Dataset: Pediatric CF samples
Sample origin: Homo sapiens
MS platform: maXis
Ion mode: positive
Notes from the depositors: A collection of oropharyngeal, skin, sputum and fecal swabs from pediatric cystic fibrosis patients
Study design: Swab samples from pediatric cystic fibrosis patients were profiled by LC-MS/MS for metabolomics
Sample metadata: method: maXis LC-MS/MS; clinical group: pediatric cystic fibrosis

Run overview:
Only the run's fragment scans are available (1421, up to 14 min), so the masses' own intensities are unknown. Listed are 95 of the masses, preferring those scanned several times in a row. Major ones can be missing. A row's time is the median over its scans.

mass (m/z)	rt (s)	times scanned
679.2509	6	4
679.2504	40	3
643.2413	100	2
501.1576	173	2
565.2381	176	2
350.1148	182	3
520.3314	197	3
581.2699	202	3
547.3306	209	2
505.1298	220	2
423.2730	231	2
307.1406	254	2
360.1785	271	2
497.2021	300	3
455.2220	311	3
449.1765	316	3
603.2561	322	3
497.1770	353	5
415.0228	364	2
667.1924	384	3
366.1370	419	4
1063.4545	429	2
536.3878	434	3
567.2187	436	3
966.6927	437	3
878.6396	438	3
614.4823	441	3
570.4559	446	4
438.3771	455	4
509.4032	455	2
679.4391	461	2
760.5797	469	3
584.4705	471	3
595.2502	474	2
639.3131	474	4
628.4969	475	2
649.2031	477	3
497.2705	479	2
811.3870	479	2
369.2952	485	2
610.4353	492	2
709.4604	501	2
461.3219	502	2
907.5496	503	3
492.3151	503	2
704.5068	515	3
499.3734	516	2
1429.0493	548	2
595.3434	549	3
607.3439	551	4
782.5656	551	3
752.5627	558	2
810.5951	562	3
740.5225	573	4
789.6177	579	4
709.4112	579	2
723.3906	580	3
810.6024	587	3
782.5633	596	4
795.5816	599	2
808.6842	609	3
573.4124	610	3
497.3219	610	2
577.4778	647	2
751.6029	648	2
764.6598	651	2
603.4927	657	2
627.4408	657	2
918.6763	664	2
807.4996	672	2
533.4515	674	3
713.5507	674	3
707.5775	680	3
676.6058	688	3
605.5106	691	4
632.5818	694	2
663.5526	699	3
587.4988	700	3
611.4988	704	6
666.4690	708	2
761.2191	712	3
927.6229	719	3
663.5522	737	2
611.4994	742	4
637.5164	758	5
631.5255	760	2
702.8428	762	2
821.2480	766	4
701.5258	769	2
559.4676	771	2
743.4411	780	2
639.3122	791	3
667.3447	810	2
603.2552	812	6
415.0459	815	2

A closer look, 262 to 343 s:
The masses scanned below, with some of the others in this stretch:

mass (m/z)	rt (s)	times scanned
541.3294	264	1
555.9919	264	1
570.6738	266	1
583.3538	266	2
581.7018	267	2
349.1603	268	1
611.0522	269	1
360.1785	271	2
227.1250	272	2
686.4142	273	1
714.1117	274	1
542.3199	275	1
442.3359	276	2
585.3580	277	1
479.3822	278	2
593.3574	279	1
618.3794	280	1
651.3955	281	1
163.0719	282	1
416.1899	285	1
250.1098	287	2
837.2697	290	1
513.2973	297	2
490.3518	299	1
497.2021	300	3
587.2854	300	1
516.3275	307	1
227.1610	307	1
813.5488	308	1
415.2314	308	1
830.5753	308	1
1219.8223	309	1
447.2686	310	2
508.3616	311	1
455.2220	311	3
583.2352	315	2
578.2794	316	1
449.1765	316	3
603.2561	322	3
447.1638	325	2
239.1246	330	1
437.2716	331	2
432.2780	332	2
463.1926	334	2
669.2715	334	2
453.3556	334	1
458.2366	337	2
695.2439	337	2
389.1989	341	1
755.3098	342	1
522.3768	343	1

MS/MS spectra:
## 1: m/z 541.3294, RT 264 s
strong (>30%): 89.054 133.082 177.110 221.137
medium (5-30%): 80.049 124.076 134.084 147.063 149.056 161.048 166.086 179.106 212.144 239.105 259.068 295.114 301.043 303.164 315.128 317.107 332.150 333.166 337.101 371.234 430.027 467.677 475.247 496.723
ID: Low-mass fragments fit 166.086 C9H12NO2+, 80.049 C5H6N+.

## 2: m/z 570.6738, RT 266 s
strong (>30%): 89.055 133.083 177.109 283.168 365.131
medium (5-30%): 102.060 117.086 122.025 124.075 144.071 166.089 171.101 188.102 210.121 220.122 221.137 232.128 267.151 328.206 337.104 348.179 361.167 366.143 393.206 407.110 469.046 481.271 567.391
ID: Low-mass fragments fit 171.101 C9H15O3+, 124.075 C7H10NO+.

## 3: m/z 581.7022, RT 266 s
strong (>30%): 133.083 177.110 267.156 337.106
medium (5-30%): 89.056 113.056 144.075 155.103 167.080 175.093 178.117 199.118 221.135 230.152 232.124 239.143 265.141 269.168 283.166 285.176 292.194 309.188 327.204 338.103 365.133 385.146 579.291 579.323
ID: Unknown.

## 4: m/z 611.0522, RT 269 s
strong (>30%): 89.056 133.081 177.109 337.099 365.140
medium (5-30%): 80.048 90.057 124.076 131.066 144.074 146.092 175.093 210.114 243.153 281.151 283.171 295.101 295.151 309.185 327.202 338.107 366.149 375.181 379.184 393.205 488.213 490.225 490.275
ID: Low-mass fragments fit 146.092 C5H12N3O2+, 124.076 C7H10NO+.

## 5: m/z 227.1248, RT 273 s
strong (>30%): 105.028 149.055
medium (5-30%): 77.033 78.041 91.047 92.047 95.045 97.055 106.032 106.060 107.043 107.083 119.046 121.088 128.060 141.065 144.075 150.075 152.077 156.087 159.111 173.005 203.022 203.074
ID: Tentative composition C10H20NaO4+. Another ion of the same compound would help confirm this. Some main peaks are unassigned, so the spectrum may be mixed.

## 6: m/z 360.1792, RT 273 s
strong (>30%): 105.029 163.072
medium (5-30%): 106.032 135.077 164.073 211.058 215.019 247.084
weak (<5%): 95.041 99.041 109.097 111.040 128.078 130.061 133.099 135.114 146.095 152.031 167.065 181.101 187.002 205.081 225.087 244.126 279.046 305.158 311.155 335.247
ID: Ion formula C20H26NO5+; adduct and structure open. Some main peaks are unassigned, so the spectrum may be mixed.

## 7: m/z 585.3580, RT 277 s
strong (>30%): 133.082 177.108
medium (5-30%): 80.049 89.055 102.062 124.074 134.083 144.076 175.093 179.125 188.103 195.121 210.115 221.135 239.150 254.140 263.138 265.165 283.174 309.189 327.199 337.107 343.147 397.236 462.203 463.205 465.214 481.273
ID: Low-mass fragments fit 144.076 C5H10N3O2+, 80.049 C5H6N+.

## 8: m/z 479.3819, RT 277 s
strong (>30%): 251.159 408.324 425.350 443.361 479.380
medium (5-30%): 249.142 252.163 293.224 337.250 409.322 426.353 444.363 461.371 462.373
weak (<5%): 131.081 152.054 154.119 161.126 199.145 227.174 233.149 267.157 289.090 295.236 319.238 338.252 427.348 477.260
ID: Likely Putrescine-CA, CC(CCC(=O)NCCCCN)C1CCC2C3C(O)CC4CC(O)CCC4(C)C3CC(O)C12C or a close isomer (C28H50N2O4, [M+H]+). Estimated probability 0.87. Likely class: Steroids and steroid derivatives.
Fragment ions:
  m/z 479.380 C28H51N2O4+ precursor
  m/z 461.371 C28H49N2O3+ (loss of H2O)
  m/z 443.361 C28H47N2O2+ (loss of 2 H2O)
  m/z 425.350 C28H45N2O+ (loss of 3 H2O)
  m/z 409.322 C27H41N2O+
  m/z 408.324 C28H42NO+
  m/z 319.238 C19H31N2O2+ (loss of C9H20O2)
  m/z 295.236 C17H31N2O2+ (loss of C11H20O2)
  m/z 233.149 C10H21N2O4+
  m/z 227.174 C12H23N2O2+
Possible structures for C28H50N2O4 [M+H]+ (probability):
  0.47 Putrescine-CA, CC(CCC(=O)NCCCCN)C1CCC2C3C(O)CC4CC(O)CCC4(C)C3CC(O)C12C
  0.03 CC(CCC(=O)NCCCCN)C1CCC2C3C(O)C(O)C4CC(O)CCC4(C)C3CCC12C (in silico)
  0.50 not listed

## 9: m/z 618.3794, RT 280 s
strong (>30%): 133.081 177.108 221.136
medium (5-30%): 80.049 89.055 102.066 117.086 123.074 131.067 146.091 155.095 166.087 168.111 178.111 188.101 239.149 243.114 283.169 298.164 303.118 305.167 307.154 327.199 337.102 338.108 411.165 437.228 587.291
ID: Low-mass fragments fit 102.066 C3H8N3O+, 80.049 C5H6N+.

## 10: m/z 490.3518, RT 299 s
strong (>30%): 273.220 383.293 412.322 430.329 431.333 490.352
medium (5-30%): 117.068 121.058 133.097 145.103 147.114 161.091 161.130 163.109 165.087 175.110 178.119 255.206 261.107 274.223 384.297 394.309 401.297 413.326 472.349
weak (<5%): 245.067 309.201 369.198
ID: Tentative composition C29H48NO5+. This spectrum alone may not be enough to confirm it. Estimated probability 0.70.
Fragment ions:
  m/z 490.352 C29H48NO5+ precursor
  m/z 430.329 C27H44NO3+ (loss of C2H4O2)
  m/z 412.322 C27H42NO2+ (loss of C2H6O3)
  m/z 394.309 C27H40NO+
  m/z 383.293 C26H39O2+ (loss of C3H9NO3)
  m/z 273.220 C19H29O+

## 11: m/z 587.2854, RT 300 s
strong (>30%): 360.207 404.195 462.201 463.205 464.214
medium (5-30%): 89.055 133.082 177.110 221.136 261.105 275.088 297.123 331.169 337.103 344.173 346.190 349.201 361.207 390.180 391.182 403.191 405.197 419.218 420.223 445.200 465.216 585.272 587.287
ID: Ion C33H39N4O6+, likely [M+H]+ of C33H38N4O6; structure open. Estimated probability 0.89. Likely class: Tetrapyrroles and derivatives.
Fragment ions:
  m/z 587.287 C33H39N4O6+ precursor
  m/z 462.201 C26H28N3O5+ (loss of C7H11NO)
  m/z 445.200 C28H29O5+ (loss of C5H10N4O)
  m/z 420.223 C22H32N2O6+•
  m/z 419.218 C22H31N2O6+ (loss of C11H8N2)
  m/z 404.195 C24H26N3O3+ (loss of C9H13NO3)
  m/z 403.191 C26H27O4+ (loss of C7H12N4O2)
  m/z 390.180 C23H24N3O3+ (loss of C10H15NO3)
  m/z 360.207 C23H26N3O+
  m/z 346.190 C22H24N3O+
  m/z 344.173 C19H24N2O4+•
  m/z 331.169 C23H23O2+
  m/z 297.123 C17H17N2O3+
Possible structures for C33H38N4O6 [M+H]+ (probability):
  0.12 C=CC1=C(C)C(=O)NC1=CC1=NC(=Cc2[nH]c(CC3NC(=O)C(CC)=C3C)c(C)c2CCC(=O)O)C(CCC(=O)O)=C1C (in silico)
  0.88 not listed

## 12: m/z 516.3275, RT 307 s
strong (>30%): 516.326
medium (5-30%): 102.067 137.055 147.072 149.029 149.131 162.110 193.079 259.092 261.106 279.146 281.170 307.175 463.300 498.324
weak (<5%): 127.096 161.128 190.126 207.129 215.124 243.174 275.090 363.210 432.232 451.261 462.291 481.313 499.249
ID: Ion formula C28H47NNaO6+; adduct and structure open. Another ion of the same compound would help confirm this.

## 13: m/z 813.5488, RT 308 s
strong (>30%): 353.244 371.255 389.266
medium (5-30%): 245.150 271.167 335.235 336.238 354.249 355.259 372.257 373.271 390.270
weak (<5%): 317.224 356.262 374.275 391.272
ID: Ion formula C48H77O10+; adduct and structure open. Another ion of the same compound would help confirm this.

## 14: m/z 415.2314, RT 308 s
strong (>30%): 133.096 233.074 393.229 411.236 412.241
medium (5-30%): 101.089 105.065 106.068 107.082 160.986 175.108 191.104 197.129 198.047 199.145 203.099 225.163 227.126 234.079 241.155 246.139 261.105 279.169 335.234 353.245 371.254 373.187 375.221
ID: Tentative composition C21H35O8+. Another ion of the same compound would help confirm this. Some main peaks are unassigned, so the spectrum may be mixed.

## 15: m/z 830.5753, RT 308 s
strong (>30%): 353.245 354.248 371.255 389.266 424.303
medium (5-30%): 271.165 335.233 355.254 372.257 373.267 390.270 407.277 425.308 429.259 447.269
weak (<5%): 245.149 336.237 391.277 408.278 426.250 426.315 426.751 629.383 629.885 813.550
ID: Tentatively 7-Ketodeoxycholic acid, CC(CCC(=O)O)C1CCC2C3C(=O)CC4CC(O)CCC4(C)C3CC(O)C12C or a related isomer (C24H38O5, [2M+NH4]+). Another ion of the same compound would help confirm this. Estimated probability 0.52.
Fragment ions:
  m/z 424.303 C24H42NO5+
  m/z 407.277 C24H39O5+
  m/z 389.266 C24H37O4+
  m/z 371.255 C24H35O3+
  m/z 353.245 C24H33O2+

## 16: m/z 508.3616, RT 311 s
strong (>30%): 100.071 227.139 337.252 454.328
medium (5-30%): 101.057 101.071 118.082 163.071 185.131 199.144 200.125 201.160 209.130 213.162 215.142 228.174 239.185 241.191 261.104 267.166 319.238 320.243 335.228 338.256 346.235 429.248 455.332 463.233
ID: Ion formula C29H50NO6+; adduct and structure open. Some main peaks are unassigned, so the spectrum may be mixed.

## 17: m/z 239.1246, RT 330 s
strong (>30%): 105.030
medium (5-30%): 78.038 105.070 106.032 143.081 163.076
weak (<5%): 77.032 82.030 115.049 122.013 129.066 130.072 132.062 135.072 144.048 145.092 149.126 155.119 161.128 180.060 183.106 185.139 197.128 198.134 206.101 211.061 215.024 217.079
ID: Unknown.

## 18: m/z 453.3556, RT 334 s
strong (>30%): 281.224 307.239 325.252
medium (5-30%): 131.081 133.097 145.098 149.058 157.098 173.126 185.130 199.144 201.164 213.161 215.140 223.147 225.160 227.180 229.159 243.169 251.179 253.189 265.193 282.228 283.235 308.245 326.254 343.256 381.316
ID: Ion formula C27H49O5+; adduct and structure open. This scan alone may not settle the call. Some main peaks are unassigned, so the spectrum may be mixed.

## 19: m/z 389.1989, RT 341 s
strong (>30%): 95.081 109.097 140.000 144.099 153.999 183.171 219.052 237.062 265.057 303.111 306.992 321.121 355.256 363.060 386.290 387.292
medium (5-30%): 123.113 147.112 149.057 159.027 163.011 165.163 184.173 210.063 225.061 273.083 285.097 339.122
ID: Low-mass fragments fit 165.163 C12H21+, 147.112 C6H15N2O2+.

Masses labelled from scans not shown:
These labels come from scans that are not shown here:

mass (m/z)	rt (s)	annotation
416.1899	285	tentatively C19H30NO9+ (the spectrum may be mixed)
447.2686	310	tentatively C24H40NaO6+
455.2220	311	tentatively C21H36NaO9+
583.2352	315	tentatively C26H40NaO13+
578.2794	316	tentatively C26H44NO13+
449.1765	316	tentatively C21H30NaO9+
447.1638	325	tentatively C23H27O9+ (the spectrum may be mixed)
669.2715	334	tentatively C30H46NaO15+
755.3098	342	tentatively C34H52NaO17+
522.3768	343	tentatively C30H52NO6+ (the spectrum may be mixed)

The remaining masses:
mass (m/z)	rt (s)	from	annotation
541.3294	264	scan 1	not assigned
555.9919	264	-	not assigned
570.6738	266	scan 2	not assigned
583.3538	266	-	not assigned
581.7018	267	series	probably an ethoxylated polymer, one of a series with steps of C2H4O
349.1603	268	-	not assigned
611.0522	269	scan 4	not assigned
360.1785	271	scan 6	probably C20H26NO5+ (the spectrum may be mixed)
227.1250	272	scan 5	tentatively C10H20NaO4+ (the spectrum may be mixed)
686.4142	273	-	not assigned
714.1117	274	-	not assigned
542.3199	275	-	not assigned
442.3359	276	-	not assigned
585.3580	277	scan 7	not assigned
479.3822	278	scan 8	likely Putrescine-CA or an isomer, C28H50N2O4 [M+H]+
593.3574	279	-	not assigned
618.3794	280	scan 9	not assigned
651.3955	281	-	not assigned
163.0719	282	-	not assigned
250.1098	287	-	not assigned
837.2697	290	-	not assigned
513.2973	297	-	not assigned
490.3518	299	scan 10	tentatively C29H48NO5+
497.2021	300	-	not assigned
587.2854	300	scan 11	probably C33H38N4O6 [M+H]+
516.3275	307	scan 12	probably C28H47NNaO6+
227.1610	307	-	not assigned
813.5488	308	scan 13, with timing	probably [2M+H]+ of the molecule that gives 830.5753 (tentatively 7-Ketodeoxycholic acid or an isomer)
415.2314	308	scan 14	tentatively C21H35O8+ (the spectrum may be mixed)
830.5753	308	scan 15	tentatively 7-Ketodeoxycholic acid or an isomer, C24H38O5 [2M+NH4]+
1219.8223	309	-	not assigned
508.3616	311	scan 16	probably C29H50NO6+ (the spectrum may be mixed)
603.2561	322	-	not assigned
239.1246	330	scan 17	not assigned
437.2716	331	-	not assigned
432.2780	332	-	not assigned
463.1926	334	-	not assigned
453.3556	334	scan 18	probably C27H49O5+ (the spectrum may be mixed)
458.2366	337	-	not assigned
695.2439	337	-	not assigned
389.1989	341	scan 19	not assigned

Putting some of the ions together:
- At 308 s, 2 masses probably come from one molecule, tentatively 7-Ketodeoxycholic acid or an isomer (C24H38O5): 830.5753 [2M+NH4]+ and 813.5488 [2M+H]+.